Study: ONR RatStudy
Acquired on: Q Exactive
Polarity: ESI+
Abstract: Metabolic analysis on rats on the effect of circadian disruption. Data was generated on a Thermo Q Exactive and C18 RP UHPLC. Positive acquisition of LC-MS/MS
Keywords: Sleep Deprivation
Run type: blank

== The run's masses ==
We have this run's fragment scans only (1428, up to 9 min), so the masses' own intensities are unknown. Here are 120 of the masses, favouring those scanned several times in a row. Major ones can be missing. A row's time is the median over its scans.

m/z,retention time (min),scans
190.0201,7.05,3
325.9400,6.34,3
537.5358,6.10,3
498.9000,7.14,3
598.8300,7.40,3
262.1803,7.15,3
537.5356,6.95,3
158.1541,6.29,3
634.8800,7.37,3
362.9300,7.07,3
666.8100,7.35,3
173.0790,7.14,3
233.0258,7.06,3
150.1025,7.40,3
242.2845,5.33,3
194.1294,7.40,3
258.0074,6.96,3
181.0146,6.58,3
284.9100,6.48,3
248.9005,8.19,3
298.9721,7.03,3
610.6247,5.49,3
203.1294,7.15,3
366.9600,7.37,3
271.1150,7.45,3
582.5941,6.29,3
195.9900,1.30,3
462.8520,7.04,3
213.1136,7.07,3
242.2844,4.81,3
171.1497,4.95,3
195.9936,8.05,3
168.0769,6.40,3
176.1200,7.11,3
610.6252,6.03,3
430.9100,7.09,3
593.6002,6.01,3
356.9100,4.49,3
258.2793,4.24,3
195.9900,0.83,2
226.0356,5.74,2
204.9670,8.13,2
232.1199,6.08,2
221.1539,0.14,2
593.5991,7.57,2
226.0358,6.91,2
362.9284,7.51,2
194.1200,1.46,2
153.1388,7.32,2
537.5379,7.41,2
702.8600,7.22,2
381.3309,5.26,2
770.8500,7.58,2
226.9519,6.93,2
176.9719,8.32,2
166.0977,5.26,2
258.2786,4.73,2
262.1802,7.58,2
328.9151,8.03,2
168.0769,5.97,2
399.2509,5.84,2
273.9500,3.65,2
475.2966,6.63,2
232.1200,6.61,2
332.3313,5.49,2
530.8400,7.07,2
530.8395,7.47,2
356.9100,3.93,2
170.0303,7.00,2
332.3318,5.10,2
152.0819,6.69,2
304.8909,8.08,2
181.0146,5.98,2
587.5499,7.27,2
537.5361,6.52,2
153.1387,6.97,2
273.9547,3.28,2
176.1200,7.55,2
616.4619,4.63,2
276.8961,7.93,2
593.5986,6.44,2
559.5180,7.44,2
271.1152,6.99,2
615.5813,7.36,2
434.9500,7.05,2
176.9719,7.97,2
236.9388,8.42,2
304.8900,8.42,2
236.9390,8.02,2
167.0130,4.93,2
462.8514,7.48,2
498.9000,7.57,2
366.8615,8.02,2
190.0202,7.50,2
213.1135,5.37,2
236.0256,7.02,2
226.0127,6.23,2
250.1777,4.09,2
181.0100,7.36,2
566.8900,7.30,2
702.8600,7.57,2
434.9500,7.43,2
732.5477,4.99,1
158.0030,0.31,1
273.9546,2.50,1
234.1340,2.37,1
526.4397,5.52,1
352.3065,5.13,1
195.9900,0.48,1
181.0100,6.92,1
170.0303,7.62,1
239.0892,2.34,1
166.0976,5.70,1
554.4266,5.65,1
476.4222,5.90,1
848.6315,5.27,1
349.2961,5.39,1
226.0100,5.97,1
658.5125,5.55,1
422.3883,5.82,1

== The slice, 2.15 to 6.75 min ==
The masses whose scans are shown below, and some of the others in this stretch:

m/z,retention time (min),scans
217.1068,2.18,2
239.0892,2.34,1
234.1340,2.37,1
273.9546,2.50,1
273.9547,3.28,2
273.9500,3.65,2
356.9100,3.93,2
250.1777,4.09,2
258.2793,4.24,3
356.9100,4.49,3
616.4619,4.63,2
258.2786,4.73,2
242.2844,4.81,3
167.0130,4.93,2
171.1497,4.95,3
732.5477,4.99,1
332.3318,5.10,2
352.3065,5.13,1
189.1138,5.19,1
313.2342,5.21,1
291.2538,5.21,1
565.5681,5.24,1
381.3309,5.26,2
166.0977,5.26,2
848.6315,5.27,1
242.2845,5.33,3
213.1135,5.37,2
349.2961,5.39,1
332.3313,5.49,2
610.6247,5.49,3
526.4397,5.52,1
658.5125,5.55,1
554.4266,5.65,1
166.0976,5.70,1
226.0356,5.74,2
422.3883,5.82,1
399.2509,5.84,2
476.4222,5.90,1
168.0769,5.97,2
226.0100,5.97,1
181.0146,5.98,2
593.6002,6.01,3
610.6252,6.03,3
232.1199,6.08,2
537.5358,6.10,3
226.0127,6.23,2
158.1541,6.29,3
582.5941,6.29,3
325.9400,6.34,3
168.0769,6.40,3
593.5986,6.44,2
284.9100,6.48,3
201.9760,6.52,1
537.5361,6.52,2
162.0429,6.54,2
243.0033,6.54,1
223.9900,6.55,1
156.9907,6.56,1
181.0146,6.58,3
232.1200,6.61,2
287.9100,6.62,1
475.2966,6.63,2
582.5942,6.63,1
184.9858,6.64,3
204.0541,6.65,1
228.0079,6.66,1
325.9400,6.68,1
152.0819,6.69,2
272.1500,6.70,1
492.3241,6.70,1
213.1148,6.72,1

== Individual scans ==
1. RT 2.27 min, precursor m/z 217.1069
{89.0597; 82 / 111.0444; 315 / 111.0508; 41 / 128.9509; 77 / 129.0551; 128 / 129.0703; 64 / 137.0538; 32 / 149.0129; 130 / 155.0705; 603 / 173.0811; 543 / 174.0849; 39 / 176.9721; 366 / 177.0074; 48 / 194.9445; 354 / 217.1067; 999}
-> [M+H]+ of C10H16O5; best candidate, uncertain: Lactone G (AA-DEG), O=C1CCCCC(=O)OCCOCCO1. A better scan would help confirm this. Confidence 0.57.
Peak assignments:
89.0597 C4H9O2+
111.0444 C6H7O2+
129.0551 C6H9O3+ loss of C4H8O2
155.0705 C8H11O3+ loss of C2H6O2
173.0811 C8H13O4+ loss of C2H4O
217.1067 C10H17O5+ precursor
Candidates for C10H16O5 [M+H]+, with the chance of each:
57% Lactone G (AA-DEG), O=C1CCCCC(=O)OCCOCCO1
43% not listed

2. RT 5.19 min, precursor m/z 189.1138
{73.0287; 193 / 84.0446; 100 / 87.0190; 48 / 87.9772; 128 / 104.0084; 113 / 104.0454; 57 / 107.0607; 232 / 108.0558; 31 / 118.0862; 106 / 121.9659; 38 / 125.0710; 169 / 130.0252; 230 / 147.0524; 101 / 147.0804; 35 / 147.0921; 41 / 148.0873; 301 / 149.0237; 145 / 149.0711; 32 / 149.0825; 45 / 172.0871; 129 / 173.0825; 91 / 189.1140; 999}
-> Composition C10H13N4+; not identified further.

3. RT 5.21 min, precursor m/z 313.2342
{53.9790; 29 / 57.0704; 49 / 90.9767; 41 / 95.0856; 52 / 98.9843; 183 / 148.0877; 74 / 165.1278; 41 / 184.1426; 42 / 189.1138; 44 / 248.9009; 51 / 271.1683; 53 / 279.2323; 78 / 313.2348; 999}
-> Composition C16H34NaO4+; not identified further. Another ion of the same compound would help confirm this.

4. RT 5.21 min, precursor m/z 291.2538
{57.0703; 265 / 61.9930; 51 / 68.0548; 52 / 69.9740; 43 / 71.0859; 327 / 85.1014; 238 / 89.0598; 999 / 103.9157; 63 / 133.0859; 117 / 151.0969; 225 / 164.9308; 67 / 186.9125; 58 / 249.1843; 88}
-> [M+H]+ of C16H34O4; probably 2-[2-(2-decoxyethoxy)ethoxy]ethanol, CCCCCCCCCCOCCOCCOCCO or a near isomer. Confidence 0.71.
Peak assignments:
57.0703 C4H9+
71.0859 C5H11+
85.1014 C6H13+
151.0969 C6H15O4+

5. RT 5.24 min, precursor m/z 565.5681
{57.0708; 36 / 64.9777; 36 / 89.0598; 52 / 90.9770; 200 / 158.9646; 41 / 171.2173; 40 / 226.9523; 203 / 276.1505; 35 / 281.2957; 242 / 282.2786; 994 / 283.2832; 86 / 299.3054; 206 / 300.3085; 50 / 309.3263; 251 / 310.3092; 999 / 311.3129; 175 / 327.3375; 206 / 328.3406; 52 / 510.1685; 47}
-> [M+H]+ of C36H72N2O2; probably N-[2-(hexadecanoylamino)ethyl]octadecanamide, CCCCCCCCCCCCCCCCCC(=O)NCCNC(=O)CCCCCCCCCCCCCCC or a near isomer. Confidence 0.72.
Peak assignments:
281.2957 C18H37N2+
282.2786 C18H36NO+
299.3054 C18H39N2O+
309.3263 C20H41N2+
310.3092 C20H40NO+
327.3375 C20H43N2O+

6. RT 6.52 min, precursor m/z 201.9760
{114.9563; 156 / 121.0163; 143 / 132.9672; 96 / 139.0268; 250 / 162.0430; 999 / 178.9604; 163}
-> Reads as inorganic or metal-containing ion. A better scan would help confirm this. Confidence 0.78.

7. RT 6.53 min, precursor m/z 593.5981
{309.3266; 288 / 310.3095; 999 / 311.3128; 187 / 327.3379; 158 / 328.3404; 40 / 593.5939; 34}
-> [M+H]+ of C38H76N2O2; probably CCCCCCCCCCCCCCCCCC(=O)NCCNC(=O)CCCCCCCCCCCCCCCCC or a near isomer. Confidence 0.75.
Peak assignments:
309.3266 C20H41N2+
310.3095 C20H40NO+
327.3379 C20H43N2O+
593.5939 C38H77N2O2+ precursor

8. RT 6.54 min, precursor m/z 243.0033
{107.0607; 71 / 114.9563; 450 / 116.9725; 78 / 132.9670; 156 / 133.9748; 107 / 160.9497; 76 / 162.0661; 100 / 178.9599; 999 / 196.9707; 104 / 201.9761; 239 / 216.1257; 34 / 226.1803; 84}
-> Reads as inorganic or metal-containing ion. Confidence 0.80.

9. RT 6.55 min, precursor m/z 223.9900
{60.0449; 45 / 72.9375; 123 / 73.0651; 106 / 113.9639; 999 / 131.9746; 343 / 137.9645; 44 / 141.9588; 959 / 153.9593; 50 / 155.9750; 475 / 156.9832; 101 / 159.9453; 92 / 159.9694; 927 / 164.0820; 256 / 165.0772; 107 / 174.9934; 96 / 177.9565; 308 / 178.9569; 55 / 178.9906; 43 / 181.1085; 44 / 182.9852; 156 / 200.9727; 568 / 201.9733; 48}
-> Reads as inorganic or metal-containing ion. Confidence 0.80.

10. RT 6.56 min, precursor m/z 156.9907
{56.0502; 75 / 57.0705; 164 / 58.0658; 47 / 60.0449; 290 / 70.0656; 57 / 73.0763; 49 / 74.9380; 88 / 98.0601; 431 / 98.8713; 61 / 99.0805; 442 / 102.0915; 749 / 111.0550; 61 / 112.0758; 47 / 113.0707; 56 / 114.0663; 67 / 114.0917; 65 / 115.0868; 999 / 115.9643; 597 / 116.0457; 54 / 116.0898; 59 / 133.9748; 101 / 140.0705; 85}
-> Reads as inorganic or metal-containing ion. A better scan would help confirm this. Confidence 0.78.

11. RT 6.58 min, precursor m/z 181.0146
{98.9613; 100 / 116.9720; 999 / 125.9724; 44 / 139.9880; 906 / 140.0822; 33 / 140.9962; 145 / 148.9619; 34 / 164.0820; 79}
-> Reads as inorganic or metal-containing ion. Confidence 0.80.

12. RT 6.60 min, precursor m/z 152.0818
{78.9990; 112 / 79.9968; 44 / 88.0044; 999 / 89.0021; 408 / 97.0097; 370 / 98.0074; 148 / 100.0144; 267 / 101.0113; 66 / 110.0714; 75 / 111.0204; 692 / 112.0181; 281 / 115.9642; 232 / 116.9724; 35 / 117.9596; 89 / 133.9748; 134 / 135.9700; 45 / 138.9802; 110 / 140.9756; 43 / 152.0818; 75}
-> Ion formula probably C7H10N3O+. A better scan would help confirm this. Some main peaks are unassigned, so the spectrum may be mixed.

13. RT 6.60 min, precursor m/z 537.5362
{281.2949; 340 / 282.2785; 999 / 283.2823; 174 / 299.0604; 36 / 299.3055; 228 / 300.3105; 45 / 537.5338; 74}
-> [M+H]+ of C34H68N2O2; a weak lead is N-[2-(hexadecanoylamino)ethyl]hexadecanamide, CCCCCCCCCCCCCCCC(=O)NCCNC(=O)CCCCCCCCCCCCCCC or something close to it. Confidence 0.68. Class: Fatty Acyls.
Peak assignments:
281.2949 C18H37N2+
282.2785 C18H36NO+
299.3055 C18H39N2O+
537.5338 C34H69N2O2+ precursor

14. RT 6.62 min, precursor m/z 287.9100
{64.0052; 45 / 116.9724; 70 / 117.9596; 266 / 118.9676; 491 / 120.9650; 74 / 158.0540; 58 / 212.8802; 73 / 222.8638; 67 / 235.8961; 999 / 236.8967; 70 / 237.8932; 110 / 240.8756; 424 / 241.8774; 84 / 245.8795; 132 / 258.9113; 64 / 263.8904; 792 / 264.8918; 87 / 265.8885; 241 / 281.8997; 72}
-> Reads as inorganic or metal-containing ion. Confidence 0.80.

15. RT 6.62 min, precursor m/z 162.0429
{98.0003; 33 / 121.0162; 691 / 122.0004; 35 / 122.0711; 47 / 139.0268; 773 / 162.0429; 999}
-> Likely calcium adduct ion: CaC2H10N4O2+. Confidence 0.67.

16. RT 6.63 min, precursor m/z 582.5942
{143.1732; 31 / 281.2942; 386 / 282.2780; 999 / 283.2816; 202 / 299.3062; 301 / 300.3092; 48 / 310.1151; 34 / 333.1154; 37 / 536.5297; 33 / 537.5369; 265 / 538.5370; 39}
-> [M+NH4]+ of C36H72N2O2; probably N-[2-(hexadecanoylamino)ethyl]octadecanamide, CCCCCCCCCCCCCCCCCC(=O)NCCNC(=O)CCCCCCCCCCCCCCC or a near isomer. Confidence 0.71.
Peak assignments:
281.2942 C18H37N2+
282.2780 C18H36NO+
299.3062 C18H39N2O+
537.5369 C34H69N2O2+ loss of C2H7N

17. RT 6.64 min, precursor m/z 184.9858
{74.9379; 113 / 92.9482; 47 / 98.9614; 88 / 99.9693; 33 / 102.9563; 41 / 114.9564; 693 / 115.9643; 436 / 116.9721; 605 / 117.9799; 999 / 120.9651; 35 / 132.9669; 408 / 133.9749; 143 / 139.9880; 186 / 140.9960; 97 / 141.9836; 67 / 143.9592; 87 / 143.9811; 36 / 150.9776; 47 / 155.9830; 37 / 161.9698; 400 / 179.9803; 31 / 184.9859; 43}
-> Reads as inorganic or metal-containing ion. Confidence 0.80.

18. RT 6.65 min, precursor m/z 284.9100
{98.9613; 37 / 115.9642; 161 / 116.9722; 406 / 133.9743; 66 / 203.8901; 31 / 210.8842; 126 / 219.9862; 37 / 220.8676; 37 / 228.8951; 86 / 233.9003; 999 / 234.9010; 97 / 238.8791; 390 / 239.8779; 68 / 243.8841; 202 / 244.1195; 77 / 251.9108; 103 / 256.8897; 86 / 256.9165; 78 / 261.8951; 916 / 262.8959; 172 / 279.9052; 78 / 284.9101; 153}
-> Reads as inorganic or metal-containing ion. Confidence 0.80.

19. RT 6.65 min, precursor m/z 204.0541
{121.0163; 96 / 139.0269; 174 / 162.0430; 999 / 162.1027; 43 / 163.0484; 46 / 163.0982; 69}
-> Likely formula C8H11N3O ([M+K]+, ion C8H11KN3O+). Another ion of the same compound would help confirm this. Confidence 0.79.
Peak assignments:
121.0163 C4H6KN2+ loss of C4H5NO
139.0269 C4H8KN2O+ loss of C4H3N
162.0430 C6H9KN3+ loss of C2H2O

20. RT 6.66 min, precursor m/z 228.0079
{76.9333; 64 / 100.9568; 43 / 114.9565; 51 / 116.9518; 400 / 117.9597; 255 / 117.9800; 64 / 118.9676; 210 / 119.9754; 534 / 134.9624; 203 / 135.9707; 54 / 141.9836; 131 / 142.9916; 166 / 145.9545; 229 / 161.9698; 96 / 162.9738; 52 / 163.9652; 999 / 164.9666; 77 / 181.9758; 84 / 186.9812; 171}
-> Reads as inorganic or metal-containing ion. Confidence 0.80.

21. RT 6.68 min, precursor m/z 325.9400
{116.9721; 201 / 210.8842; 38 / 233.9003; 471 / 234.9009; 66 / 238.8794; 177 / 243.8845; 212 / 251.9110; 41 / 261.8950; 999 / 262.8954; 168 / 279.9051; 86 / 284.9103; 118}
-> Reads as inorganic or metal-containing ion. Confidence 0.80.

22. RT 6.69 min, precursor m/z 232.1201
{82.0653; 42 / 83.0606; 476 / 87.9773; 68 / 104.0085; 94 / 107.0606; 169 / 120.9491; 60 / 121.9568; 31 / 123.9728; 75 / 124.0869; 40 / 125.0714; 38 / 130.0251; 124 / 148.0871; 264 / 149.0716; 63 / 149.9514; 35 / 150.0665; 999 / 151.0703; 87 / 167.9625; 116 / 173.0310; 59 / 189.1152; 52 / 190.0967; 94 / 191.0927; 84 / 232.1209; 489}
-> Likely formula C11H13N5O ([M+H]+, ion C11H14N5O+). Confidence 0.83.
Peak assignments:
82.0653 C5H8N+
83.0606 C4H7N2+
107.0606 C6H7N2+
148.0871 C8H10N3+ loss of C3H4N2O
149.0716 C8H9N2O+ loss of C3H5N3
150.0665 C7H8N3O+ loss of C4H6N2
190.0967 C10H12N3O+ loss of CH2N2
191.0927 C9H11N4O+ loss of C2H3N
232.1209 C11H14N5O+ precursor

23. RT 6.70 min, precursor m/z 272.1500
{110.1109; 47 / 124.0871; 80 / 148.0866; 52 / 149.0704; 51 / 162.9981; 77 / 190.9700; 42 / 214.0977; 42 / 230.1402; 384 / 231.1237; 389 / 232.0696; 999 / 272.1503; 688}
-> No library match. Formula: undetermined. Losses from the precursor: C2H2O to 230.1402.

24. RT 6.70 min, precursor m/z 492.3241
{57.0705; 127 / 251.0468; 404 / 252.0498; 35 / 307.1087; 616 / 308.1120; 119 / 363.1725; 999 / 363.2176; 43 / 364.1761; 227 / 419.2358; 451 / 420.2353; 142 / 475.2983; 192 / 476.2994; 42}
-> [M+NH4]+ of C28H43O4P; best candidate, uncertain: bis(2,4-ditert-butylphenyl) hydrogen phosphate, CC(C)(C)c1ccc(OP(=O)(O)Oc2ccc(C(C)(C)C)cc2C(C)(C)C)c(C(C)(C)C)c1. Confidence 0.64.
Peak assignments:
57.0705 C4H9+
251.0468 C12H12O4P+
307.1087 C16H20O4P+
363.1725 C20H28O4P+
419.2358 C24H36O4P+ loss of C4H11N
475.2983 C28H44O4P+ loss of NH3
Candidates for C28H43O4P [M+NH4]+, with the chance of each:
64% bis(2,4-ditert-butylphenyl) hydrogen phosphate, CC(C)(C)c1ccc(OP(=O)(O)Oc2ccc(C(C)(C)C)cc2C(C)(C)C)c(C(C)(C)C)c1
4% bis(2,6-ditert-butylphenyl) hydrogen phosphate, CC(C)(C)c1cccc(C(C)(C)C)c1OP(=O)(O)Oc1c(C(C)(C)C)cccc1C(C)(C)C
3% bis(3,5-ditert-butylphenyl) hydrogen phosphate, CC(C)(C)c1cc(OP(=O)(O)Oc2cc(C(C)(C)C)cc(C(C)(C)C)c2)cc(C(C)(C)C)c1
29% not listed

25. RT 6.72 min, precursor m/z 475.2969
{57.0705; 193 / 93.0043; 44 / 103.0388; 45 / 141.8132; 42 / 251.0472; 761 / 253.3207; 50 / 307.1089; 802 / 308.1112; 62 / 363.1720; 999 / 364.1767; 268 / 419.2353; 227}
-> Elutes with scan 24, and together they fit one molecule, C28H43O4P, as [M+NH4]+ there and [M+H]+ here. So this ion is probably C28H44O4P+.
Peak assignments:
57.0705 C4H9+
251.0472 C12H12O4P+
307.1089 C16H20O4P+
363.1720 C20H28O4P+
419.2353 C24H36O4P+ loss of C4H8

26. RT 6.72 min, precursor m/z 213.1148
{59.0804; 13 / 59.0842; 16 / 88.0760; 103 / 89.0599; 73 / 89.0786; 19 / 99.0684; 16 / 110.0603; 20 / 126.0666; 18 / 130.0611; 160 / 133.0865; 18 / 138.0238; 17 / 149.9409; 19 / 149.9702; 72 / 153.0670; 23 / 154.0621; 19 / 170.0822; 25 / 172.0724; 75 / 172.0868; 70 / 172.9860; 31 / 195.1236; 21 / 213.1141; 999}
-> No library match. Formula: undetermined.

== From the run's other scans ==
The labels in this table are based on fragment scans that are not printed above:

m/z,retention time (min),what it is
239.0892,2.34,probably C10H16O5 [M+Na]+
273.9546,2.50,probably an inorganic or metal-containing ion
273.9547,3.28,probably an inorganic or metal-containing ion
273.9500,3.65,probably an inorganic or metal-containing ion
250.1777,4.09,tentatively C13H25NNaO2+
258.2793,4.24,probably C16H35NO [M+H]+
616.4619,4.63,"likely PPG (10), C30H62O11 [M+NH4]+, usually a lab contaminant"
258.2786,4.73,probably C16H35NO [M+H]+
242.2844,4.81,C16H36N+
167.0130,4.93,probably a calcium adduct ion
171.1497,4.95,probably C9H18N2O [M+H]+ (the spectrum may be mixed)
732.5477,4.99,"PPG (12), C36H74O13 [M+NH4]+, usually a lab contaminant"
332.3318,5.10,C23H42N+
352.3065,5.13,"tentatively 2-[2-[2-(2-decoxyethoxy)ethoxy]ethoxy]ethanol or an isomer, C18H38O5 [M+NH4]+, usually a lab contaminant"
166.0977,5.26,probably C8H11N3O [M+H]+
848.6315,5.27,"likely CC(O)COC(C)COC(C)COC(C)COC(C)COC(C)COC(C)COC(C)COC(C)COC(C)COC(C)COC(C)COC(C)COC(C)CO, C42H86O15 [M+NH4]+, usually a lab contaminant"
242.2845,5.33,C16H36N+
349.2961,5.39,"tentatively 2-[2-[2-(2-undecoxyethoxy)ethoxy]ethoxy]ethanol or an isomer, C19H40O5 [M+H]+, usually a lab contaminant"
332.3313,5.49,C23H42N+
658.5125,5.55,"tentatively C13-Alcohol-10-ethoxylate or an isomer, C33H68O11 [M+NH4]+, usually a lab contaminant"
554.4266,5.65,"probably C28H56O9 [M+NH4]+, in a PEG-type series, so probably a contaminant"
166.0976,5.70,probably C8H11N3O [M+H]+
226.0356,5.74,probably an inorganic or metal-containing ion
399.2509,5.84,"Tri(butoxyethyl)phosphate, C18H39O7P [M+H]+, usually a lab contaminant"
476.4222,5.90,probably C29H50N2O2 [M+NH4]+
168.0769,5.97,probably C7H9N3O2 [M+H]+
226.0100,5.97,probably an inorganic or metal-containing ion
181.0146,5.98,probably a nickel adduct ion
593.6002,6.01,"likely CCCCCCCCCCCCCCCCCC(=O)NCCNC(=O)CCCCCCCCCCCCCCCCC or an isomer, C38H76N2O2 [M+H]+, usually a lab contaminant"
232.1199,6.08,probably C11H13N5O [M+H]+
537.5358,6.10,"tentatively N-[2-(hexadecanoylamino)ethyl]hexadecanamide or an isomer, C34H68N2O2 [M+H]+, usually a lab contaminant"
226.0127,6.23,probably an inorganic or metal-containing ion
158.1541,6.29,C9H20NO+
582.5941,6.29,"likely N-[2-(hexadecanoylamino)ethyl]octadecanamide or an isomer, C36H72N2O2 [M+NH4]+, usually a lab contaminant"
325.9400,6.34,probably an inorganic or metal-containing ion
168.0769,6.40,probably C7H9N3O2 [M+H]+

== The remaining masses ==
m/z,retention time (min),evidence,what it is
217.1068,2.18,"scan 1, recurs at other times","tentatively Lactone G (AA-DEG), C10H16O5 [M+H]+, usually a lab contaminant (perhaps background, or a peak's tail)"
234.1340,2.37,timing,probably [M+NH4]+ of the molecule that gives 239.0892 (C10H16O5)
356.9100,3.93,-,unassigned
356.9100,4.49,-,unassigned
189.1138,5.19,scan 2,probably C10H13N4+
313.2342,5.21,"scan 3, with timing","probably [M+Na]+ of the molecule that gives 291.2538 (likely 2-[2-(2-decoxyethoxy)ethoxy]ethanol or an isomer), usually a lab contaminant"
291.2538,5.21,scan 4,"likely 2-[2-(2-decoxyethoxy)ethoxy]ethanol or an isomer, C16H34O4 [M+H]+, usually a lab contaminant"
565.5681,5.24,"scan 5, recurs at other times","likely N-[2-(hexadecanoylamino)ethyl]octadecanamide or an isomer, C36H72N2O2 [M+H]+, usually a lab contaminant (perhaps background, or a peak's tail)"
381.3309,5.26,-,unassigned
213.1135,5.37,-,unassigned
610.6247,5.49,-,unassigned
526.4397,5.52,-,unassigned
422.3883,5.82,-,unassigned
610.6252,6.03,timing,"probably [M+NH4]+ of the molecule that gives 593.6002 (C38H76N2O2), usually a lab contaminant"
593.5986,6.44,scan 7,"likely CCCCCCCCCCCCCCCCCC(=O)NCCNC(=O)CCCCCCCCCCCCCCCCC or an isomer, C38H76N2O2 [M+H]+, usually a lab contaminant"
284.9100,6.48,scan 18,probably an inorganic or metal-containing ion
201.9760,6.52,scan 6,probably an inorganic or metal-containing ion
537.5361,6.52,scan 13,"tentatively N-[2-(hexadecanoylamino)ethyl]hexadecanamide or an isomer, C34H68N2O2 [M+H]+, usually a lab contaminant"
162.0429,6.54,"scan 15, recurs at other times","probably a calcium adduct ion (perhaps background, or a peak's tail)"
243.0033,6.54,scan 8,probably an inorganic or metal-containing ion
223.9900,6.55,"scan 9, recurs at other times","probably an inorganic or metal-containing ion (perhaps background, or a peak's tail)"
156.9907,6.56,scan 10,probably an inorganic or metal-containing ion
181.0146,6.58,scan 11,probably an inorganic or metal-containing ion
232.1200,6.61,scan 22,probably C11H13N5O [M+H]+
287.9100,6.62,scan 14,probably an inorganic or metal-containing ion
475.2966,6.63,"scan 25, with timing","probably [M+H]+ of the molecule that gives 492.3241 (C28H43O4P), usually a lab contaminant"
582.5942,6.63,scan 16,"likely N-[2-(hexadecanoylamino)ethyl]octadecanamide or an isomer, C36H72N2O2 [M+NH4]+, usually a lab contaminant"
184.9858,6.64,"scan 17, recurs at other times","probably an inorganic or metal-containing ion (perhaps background, or a peak's tail)"
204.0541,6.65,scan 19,probably C8H11N3O [M+K]+
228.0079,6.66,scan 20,probably an inorganic or metal-containing ion
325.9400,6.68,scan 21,probably an inorganic or metal-containing ion
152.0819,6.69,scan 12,tentatively C7H10N3O+ (the spectrum may be mixed)
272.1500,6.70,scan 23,unassigned
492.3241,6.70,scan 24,"tentatively bis(2,4-ditert-butylphenyl) hydrogen phosphate, C28H43O4P [M+NH4]+, usually a lab contaminant"
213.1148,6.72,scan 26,unassigned

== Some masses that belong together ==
- At 2.34 min, 2 masses probably come from one molecule, C10H16O5: 239.0892 [M+Na]+ and 234.1340 [M+NH4]+.
- At 5.21 min, 2 masses probably come from one molecule, likely 2-[2-(2-decoxyethoxy)ethoxy]ethanol or an isomer (C16H34O4), usually a lab contaminant: 291.2538 [M+H]+ and 313.2342 [M+Na]+.
- At 6.01 min, 2 masses probably come from one molecule, likely CCCCCCCCCCCCCCCCCC(=O)NCCNC(=O)CCCCCCCCCCCCCCCCC or an isomer (C38H76N2O2), usually a lab contaminant: 593.6002 [M+H]+ and 610.6252 [M+NH4]+.
- At 6.70 min, 2 masses probably come from one molecule, tentatively bis(2,4-ditert-butylphenyl) hydrogen phosphate (C28H43O4P), usually a lab contaminant: 492.3241 [M+NH4]+ and 475.2966 [M+H]+.